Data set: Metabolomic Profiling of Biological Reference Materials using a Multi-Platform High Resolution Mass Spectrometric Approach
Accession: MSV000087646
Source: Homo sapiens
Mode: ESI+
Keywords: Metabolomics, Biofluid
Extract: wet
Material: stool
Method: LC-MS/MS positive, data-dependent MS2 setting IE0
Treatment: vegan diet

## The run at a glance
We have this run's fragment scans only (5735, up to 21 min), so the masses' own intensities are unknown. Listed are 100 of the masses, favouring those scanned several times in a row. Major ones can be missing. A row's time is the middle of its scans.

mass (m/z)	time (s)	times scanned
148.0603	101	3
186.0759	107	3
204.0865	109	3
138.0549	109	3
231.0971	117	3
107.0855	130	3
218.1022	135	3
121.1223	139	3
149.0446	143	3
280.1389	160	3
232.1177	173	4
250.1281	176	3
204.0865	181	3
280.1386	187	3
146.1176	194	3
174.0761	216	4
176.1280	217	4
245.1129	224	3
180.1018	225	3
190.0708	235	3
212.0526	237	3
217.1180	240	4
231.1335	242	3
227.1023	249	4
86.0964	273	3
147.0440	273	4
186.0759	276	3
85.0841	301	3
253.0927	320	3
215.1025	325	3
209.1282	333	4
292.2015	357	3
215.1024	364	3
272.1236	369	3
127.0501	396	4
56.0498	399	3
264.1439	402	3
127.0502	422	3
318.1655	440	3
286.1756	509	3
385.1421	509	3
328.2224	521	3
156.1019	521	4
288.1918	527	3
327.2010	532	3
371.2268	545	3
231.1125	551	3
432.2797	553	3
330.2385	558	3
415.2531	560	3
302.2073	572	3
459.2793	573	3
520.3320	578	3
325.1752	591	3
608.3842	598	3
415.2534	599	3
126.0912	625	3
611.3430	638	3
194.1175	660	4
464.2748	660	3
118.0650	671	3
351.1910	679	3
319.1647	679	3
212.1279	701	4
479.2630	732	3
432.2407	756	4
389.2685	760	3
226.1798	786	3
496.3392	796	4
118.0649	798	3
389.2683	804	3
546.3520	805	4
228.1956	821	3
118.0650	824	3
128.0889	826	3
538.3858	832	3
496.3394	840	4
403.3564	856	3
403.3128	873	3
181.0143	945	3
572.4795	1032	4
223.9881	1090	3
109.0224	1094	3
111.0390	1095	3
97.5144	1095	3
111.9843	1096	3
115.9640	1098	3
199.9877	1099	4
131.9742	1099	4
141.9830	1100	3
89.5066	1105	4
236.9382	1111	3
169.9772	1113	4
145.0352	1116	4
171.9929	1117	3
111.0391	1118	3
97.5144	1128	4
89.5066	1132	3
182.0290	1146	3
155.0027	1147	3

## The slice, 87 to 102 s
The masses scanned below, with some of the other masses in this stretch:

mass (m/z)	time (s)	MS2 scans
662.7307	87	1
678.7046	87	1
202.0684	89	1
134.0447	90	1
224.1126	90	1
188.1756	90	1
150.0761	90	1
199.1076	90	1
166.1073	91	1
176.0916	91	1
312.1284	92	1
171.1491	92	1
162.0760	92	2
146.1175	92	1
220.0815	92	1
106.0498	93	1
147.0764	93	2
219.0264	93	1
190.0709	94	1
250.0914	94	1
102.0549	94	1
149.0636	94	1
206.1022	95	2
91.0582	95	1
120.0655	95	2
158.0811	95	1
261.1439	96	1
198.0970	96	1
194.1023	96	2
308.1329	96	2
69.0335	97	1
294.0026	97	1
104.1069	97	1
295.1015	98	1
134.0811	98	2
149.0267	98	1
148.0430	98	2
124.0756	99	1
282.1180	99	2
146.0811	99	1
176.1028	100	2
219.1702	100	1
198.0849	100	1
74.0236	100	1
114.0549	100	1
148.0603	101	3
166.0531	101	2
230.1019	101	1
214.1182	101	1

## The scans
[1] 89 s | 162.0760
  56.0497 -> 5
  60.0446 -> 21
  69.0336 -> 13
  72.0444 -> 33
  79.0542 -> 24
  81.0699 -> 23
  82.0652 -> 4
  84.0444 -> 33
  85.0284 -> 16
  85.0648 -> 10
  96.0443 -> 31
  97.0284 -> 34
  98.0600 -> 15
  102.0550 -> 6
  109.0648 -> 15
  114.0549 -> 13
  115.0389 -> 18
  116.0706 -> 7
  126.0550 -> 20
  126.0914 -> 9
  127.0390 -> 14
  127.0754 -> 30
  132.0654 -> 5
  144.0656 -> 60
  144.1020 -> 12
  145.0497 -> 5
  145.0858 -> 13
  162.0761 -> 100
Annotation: The ion is C6H12NO4+.
Annotated peaks:
56.0497 = C3H6N+
60.0446 = C2H6NO+
69.0336 = C4H5O+ loss of C2H7NO3
72.0444 = C3H6NO+ loss of C3H6O3
82.0652 = C5H8N+ loss of CH4O4
84.0444 = C4H6NO+ loss of C2H6O3
85.0284 = C4H5O2+ loss of C2H7NO2
85.0648 = C5H9O+ loss of CH3NO3
96.0443 = C5H6NO+
97.0284 = C5H5O2+
98.0600 = C5H8NO+ loss of CH2O2 + H2O
102.0550 = C4H8NO2+ loss of C2H4O2
114.0549 = C5H8NO2+ loss of CH4O2
115.0389 = C5H7O3+ loss of CH5NO
116.0706 = C5H10NO2+ loss of CH2O2
126.0550 = C6H8NO2+ loss of 2 H2O
127.0390 = C6H7O3+ loss of H2O + NH3
132.0654 = C5H10NO3+ loss of CH2O
144.0656 = C6H10NO3+ loss of H2O
145.0497 = C6H9O4+ loss of NH3
162.0761 = precursor

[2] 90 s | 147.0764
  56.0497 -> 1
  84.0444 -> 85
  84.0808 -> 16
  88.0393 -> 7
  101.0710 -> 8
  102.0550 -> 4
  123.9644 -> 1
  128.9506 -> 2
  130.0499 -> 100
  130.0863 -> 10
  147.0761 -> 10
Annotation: [M+H]+, C5H10N2O3, NC(=O)CCC(N)C(=O)O, Glutamine [level 2]. Compound class: Carboxylic acids and derivatives.
Annotated peaks:
56.0497 = C3H6N+ loss of C2H5NO3
84.0444 = C4H6NO+ loss of CH5NO2
101.0710 = C4H9N2O+ loss of CH2O2
102.0550 = C4H8NO2+ loss of CH3NO
130.0499 = C5H8NO3+ loss of NH3
147.0761 = precursor

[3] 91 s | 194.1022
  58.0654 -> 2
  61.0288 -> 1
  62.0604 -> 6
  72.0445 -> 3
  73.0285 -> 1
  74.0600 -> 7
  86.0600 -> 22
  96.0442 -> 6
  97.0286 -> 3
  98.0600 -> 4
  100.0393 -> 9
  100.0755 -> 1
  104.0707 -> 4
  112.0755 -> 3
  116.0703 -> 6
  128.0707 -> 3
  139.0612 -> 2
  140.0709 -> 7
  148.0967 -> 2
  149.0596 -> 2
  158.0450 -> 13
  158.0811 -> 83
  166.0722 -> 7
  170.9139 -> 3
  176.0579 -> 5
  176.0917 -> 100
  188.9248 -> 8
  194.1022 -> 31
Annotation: Ion C7H16NO5+, likely [M+H]+ of C7H15NO5; structure open. Likely class: Organooxygen compounds.
Annotated peaks:
62.0604 = C2H8NO+
74.0600 = C3H8NO+
86.0600 = C4H8NO+
96.0442 = C5H6NO+
100.0393 = C4H6NO2+
116.0703 = C5H10NO2+ loss of C2H6O3
140.0709 = C7H10NO2+ loss of 3 H2O
158.0811 = C7H12NO3+ loss of 2 H2O
176.0917 = C7H14NO4+ loss of H2O
194.1022 = precursor
Ranked candidates for C7H15NO5 [M+H]+:
0.05 5-(ethylamino)oxane-2,3,4,6-tetrol, CCNC1C(O)OC(O)C(O)C1O
0.04 2-(ethylaminooxy)-3,4,5-trihydroxypentanal, CCNOC(C=O)C(O)C(O)CO
0.03 N-Methylglucosamine, CNC(C=O)C(O)C(O)C(O)CO
0.88 something else

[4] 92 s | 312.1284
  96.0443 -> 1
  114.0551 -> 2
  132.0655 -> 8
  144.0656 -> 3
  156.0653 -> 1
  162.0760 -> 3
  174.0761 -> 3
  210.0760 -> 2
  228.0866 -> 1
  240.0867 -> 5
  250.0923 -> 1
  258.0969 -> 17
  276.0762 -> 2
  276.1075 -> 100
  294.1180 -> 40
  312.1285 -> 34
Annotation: Ion C11H22NO9+, likely [M+H]+ of C11H21NO9; structure open.
Annotated peaks:
132.0655 = C5H10NO3+
240.0867 = C11H14NO5+
258.0969 = C11H16NO6+ loss of 3 H2O
276.1075 = C11H18NO7+ loss of 2 H2O
294.1180 = C11H20NO8+ loss of H2O
312.1285 = precursor

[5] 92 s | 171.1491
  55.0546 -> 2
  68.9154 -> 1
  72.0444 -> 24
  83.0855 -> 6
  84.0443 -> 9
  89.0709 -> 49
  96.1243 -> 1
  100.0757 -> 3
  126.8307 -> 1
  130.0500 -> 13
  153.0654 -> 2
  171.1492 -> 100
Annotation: [M+H]+ of C9H18N2O; a weak lead is 3-Cyclohexyl-1,1-dimethylurea, CN(C)C(=O)NC1CCCCC1 or something close to it.
Annotated peaks:
72.0444 = C3H6NO+ loss of C6H13N
83.0855 = C6H11+ loss of C3H8N2O
84.0443 = C4H6NO+ loss of C5H13N
89.0709 = C3H9N2O+ loss of C6H10
100.0757 = C5H10NO+ loss of C4H9N
171.1492 = precursor
Ranked candidates for C9H18N2O [M+H]+:
0.32 3-Cyclohexyl-1,1-dimethylurea, CN(C)C(=O)NC1CCCCC1
0.68 something else

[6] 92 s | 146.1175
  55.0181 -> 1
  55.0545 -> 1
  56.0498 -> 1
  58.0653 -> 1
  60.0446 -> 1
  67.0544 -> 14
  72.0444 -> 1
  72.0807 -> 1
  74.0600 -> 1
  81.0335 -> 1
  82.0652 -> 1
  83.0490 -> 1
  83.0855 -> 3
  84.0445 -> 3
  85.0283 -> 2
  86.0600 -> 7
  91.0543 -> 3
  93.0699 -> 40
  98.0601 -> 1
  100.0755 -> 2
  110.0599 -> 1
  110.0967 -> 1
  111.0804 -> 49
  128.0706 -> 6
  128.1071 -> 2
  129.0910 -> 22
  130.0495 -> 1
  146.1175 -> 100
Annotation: The ion is C7H16NO2+.
Annotated peaks:
67.0544 = C5H7+
83.0855 = C6H11+ loss of CH5NO2
84.0445 = C4H6NO+
86.0600 = C4H8NO+ loss of C3H8O
93.0699 = C7H9+ loss of 2 H2O + NH3
111.0804 = C7H11O+ loss of H2O + NH3
128.1071 = C7H14NO+ loss of H2O
129.0910 = C7H13O2+ loss of NH3
146.1175 = precursor

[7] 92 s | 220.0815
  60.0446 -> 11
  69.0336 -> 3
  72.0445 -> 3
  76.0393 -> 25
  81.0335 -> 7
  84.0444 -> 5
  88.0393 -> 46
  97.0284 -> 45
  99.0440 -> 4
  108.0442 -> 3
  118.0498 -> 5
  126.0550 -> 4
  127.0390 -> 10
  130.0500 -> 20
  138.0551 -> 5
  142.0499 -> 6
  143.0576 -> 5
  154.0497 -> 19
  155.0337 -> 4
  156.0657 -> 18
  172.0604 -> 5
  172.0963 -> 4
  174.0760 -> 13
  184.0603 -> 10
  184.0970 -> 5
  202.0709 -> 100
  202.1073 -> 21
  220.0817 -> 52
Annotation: The ion is C8H14NO6+. Likely class: Carboxylic acids and derivatives.
Annotated peaks:
60.0446 = C2H6NO+
76.0393 = C2H6NO2+
81.0335 = C5H5O+
84.0444 = C4H6NO+
88.0393 = C3H6NO2+
97.0284 = C5H5O2+
118.0498 = C4H8NO3+
126.0550 = C6H8NO2+ loss of C2H6O4
127.0390 = C6H7O3+ loss of C2H7NO3
130.0500 = C5H8NO3+ loss of C3H6O3
138.0551 = C7H8NO2+
142.0499 = C6H8NO3+ loss of C2H6O3
154.0497 = C7H8NO3+
156.0657 = C7H10NO3+ loss of CH2O2 + H2O
172.0604 = C7H10NO4+ loss of CH4O2
174.0760 = C7H12NO4+ loss of CH2O2
184.0603 = C8H10NO4+ loss of 2 H2O
202.0709 = C8H12NO5+ loss of H2O
220.0817 = precursor

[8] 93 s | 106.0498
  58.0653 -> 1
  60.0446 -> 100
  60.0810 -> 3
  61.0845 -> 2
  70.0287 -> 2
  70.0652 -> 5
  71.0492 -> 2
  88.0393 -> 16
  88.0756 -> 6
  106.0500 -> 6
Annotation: The ion is C3H8NO3+. Likely class: Carboxylic acids and derivatives.
Annotated peaks:
60.0446 = C2H6NO+ loss of CH2O2
88.0393 = C3H6NO2+ loss of H2O
106.0500 = precursor

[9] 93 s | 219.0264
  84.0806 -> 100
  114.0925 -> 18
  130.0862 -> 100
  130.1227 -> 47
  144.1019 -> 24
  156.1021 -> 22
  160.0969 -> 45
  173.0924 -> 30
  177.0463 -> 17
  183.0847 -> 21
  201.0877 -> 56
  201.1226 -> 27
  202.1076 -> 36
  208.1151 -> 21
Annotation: Unassigned.

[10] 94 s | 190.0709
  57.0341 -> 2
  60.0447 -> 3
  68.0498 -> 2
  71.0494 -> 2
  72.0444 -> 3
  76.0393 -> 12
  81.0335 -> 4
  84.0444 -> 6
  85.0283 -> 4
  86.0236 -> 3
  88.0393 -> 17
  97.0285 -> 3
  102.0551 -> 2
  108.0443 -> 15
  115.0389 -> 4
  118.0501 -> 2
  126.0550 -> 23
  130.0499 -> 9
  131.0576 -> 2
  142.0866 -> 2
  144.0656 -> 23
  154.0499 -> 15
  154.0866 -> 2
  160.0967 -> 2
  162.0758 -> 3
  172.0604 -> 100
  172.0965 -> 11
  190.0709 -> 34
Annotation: Ion C7H12NO5+, likely [M+H]+ of C7H11NO5; structure open.
Annotated peaks:
76.0393 = C2H6NO2+
84.0444 = C4H6NO+
88.0393 = C3H6NO2+
108.0443 = C6H6NO+
115.0389 = C5H7O3+ loss of C2H5NO2
126.0550 = C6H8NO2+ loss of CH2O2 + H2O
130.0499 = C5H8NO3+ loss of C2H4O2
144.0656 = C6H10NO3+ loss of CH2O2
154.0499 = C7H8NO3+ loss of 2 H2O
172.0604 = C7H10NO4+ loss of H2O
190.0709 = precursor

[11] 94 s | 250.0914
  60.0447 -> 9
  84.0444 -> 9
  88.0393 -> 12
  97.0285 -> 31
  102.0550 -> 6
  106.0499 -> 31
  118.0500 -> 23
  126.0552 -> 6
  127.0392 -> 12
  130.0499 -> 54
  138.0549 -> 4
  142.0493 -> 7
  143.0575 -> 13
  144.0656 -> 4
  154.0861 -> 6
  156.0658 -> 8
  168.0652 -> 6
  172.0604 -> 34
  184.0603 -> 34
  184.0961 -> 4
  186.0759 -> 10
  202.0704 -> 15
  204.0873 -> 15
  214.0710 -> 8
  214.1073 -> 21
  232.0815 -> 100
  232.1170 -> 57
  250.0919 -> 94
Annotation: The ion is C9H16NO7+.
Annotated peaks:
60.0447 = C2H6NO+
84.0444 = C4H6NO+
88.0393 = C3H6NO2+
97.0285 = C5H5O2+
102.0550 = C4H8NO2+
106.0499 = C3H8NO3+
118.0500 = C4H8NO3+
126.0552 = C6H8NO2+
127.0392 = C6H7O3+
130.0499 = C5H8NO3+
138.0549 = C7H8NO2+
142.0493 = C6H8NO3+
144.0656 = C6H10NO3+
154.0861 = C8H12NO2+ loss of CH4O5
156.0658 = C7H10NO3+ loss of C2H6O4
168.0652 = C8H10NO3+
172.0604 = C7H10NO4+ loss of C2H6O3
184.0603 = C8H10NO4+
186.0759 = C8H12NO4+ loss of CH2O2 + H2O
202.0704 = C8H12NO5+ loss of CH4O2
204.0873 = C8H14NO5+ loss of CH2O2
214.0710 = C9H12NO5+ loss of 2 H2O
232.0815 = C9H14NO6+ loss of H2O
250.0919 = precursor
Ranked candidates for C9H17NO8 [M+H-H2O]+:
0.06 N-(1-Deoxy-1-fructosyl)serine, O=C(O)C(CO)NCC1(O)OC(CO)C(O)C1O
0.05 O=C(O)C(CO)NCC(=O)C(O)C(O)C(O)CO
0.05 O=C(O)C(CO)NCC1(O)OCC(O)C(O)C1O
0.03 O=CC(NC(CO)C(=O)O)C(O)C(O)C(O)CO (in silico)
0.81 something else

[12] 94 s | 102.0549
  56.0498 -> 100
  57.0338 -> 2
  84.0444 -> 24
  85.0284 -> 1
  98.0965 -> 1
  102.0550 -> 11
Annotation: The ion is C4H8NO2+. Likely class: Carboxylic acids and derivatives. May be an in-source fragment.
Annotated peaks:
56.0498 = C3H6N+ loss of CH2O2
84.0444 = C4H6NO+ loss of H2O
102.0550 = precursor

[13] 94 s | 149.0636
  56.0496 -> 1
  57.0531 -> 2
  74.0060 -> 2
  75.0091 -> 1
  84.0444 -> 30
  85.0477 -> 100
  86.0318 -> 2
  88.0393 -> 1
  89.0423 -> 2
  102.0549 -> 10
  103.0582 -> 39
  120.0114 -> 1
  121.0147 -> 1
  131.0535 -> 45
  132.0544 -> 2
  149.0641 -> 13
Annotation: The ion is C5H10NO4+. The selected precursor is its M+1 isotope peak.

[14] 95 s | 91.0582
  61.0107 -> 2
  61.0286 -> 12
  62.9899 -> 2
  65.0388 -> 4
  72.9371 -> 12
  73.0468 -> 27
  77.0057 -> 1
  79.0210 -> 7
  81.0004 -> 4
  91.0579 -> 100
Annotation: Precursor loses H2O to 73.0468.

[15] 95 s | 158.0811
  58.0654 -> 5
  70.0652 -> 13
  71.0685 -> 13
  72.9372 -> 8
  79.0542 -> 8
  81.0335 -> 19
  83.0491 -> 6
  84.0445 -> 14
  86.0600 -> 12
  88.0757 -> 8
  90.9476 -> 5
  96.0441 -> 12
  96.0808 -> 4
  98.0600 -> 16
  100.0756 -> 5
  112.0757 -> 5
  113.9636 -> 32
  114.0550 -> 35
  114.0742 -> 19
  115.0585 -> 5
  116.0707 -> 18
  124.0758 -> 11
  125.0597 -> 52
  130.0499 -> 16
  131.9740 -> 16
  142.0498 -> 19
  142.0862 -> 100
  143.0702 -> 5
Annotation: The ion is C7H12NO3+. May be an in-source fragment.

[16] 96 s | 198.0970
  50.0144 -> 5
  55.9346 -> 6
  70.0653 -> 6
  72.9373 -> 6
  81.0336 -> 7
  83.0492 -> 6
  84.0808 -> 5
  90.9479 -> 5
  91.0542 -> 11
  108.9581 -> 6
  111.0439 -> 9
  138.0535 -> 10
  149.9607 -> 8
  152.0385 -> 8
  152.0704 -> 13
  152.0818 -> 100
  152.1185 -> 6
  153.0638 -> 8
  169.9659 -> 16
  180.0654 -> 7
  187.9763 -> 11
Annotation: By mass alone: 152.0818 C7H10N3O+.

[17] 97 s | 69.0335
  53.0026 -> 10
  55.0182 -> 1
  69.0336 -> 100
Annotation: Best ion formula, uncertain: C4H5O+.
Annotated peaks:
53.0026 = C3HO+ loss of CH4
55.0182 = C3H3O+ loss of CH2
69.0336 = precursor
Ranked candidates:
0.12 Crotonic acid, CC=CC(=O)O as [M+H-H2O]+
0.07 Methacrylic acid, C=C(C)C(=O)O as [M+H-H2O]+
0.03 Cyclopropane carboxylic acid, O=C(O)C1CC1 as [M+H-H2O]+
0.03 cyclobutadienol, OC1=CC=C1 as [M+H]+
0.75 something else

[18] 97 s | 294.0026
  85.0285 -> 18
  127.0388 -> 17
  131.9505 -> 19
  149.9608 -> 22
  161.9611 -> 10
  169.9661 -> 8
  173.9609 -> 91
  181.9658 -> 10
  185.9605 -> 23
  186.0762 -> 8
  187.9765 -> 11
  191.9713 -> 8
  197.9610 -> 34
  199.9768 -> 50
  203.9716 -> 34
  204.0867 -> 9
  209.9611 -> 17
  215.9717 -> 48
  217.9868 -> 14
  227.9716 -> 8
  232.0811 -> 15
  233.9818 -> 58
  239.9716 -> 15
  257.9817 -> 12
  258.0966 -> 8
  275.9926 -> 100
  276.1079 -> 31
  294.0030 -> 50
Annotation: Likely inorganic or metal-containing ion.

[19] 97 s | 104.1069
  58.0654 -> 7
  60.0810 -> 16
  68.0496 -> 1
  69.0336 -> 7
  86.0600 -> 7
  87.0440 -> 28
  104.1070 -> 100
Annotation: The ion is C5H14NO+.

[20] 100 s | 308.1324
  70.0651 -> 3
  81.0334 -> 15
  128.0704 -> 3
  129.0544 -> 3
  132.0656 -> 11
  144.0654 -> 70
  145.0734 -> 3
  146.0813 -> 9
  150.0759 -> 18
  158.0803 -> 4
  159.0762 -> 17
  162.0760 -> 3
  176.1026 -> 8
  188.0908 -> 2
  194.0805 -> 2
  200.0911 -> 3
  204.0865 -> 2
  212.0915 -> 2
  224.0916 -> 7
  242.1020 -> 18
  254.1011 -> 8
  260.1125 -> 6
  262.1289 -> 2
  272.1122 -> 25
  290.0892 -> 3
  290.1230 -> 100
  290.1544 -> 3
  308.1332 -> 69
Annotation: Precursor loses H2O to 290.1230, 2 H2O to 272.1122. By mass alone: 159.0762 C6H11N2O3+, 146.0813 C6H12NO3+, 144.0654 C6H10NO3+, 132.0656 C5H10NO3+, 81.0334 C5H5O+. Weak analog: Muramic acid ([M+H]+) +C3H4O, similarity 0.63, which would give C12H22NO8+.

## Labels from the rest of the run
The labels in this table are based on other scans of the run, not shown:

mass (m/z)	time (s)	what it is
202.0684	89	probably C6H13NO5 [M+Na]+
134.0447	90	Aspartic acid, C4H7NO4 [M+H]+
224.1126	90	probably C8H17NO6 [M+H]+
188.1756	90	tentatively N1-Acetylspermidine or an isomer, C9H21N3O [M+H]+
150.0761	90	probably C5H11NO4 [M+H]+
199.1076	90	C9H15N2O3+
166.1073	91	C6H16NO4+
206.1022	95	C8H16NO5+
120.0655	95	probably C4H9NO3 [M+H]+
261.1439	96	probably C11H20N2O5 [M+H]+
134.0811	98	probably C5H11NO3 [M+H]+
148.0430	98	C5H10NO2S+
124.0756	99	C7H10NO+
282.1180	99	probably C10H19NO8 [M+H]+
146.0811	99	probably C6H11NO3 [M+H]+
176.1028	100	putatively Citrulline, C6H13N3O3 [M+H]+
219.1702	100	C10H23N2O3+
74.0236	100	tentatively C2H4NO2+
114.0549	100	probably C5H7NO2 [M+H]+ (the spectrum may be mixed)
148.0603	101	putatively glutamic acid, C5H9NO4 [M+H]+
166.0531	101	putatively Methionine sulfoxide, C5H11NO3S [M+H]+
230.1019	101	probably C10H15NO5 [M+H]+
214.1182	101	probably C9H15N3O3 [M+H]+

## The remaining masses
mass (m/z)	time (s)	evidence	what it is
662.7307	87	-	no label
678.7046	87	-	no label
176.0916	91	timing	probably [M+H-H2O]+ of the molecule that gives 194.1023 (C7H15NO5)
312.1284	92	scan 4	probably C11H21NO9 [M+H]+
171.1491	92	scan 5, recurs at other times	tentatively 3-Cyclohexyl-1,1-dimethylurea or an isomer, C9H18N2O [M+H]+ (perhaps background, or a peak's tail)
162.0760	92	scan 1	C6H12NO4+
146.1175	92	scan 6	C7H16NO2+
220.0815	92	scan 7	C8H14NO6+
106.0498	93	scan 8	C3H8NO3+
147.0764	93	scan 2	putatively Glutamine, C5H10N2O3 [M+H]+
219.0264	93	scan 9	no label
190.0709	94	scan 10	probably C7H11NO5 [M+H]+
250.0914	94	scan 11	C9H16NO7+
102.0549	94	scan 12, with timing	probably [M+H-H2O]+ of the molecule that gives 120.0655 (C4H9NO3)
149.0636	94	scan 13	perhaps an isotope peak of C5H10NO4+
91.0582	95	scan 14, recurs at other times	no label (perhaps background, or a peak's tail)
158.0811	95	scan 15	probably C7H12NO3+
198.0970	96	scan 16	no label
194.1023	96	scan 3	probably C7H15NO5 [M+H]+
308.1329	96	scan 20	no label
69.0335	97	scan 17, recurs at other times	tentatively C4H5O+ (perhaps background, or a peak's tail)
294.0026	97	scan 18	probably an inorganic or metal-containing ion
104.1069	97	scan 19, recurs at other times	probably C5H14NO+ (perhaps background, or a peak's tail)
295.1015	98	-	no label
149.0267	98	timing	probably [M+H-NH3]+ of the molecule that gives 166.0531 (putatively Methionine sulfoxide)
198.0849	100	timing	probably [M+Na]+ of the molecule that gives 176.1028 (putatively Citrulline)

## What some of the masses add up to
- At 95 s, 2 masses probably come from one molecule, C4H9NO3: 120.0655 [M+H]+ and 102.0549 [M+H-H2O]+.
- At 96 s, 2 masses probably come from one molecule, C7H15NO5: 194.1023 [M+H]+ and 176.0916 [M+H-H2O]+.
- At 100 s, 2 masses probably come from one molecule, putatively Citrulline (C6H13N3O3): 176.1028 [M+H]+ and 198.0849 [M+Na]+.
- At 101 s, 2 masses probably come from one molecule, putatively Methionine sulfoxide (C5H11NO3S): 166.0531 [M+H]+ and 149.0267 [M+H-NH3]+.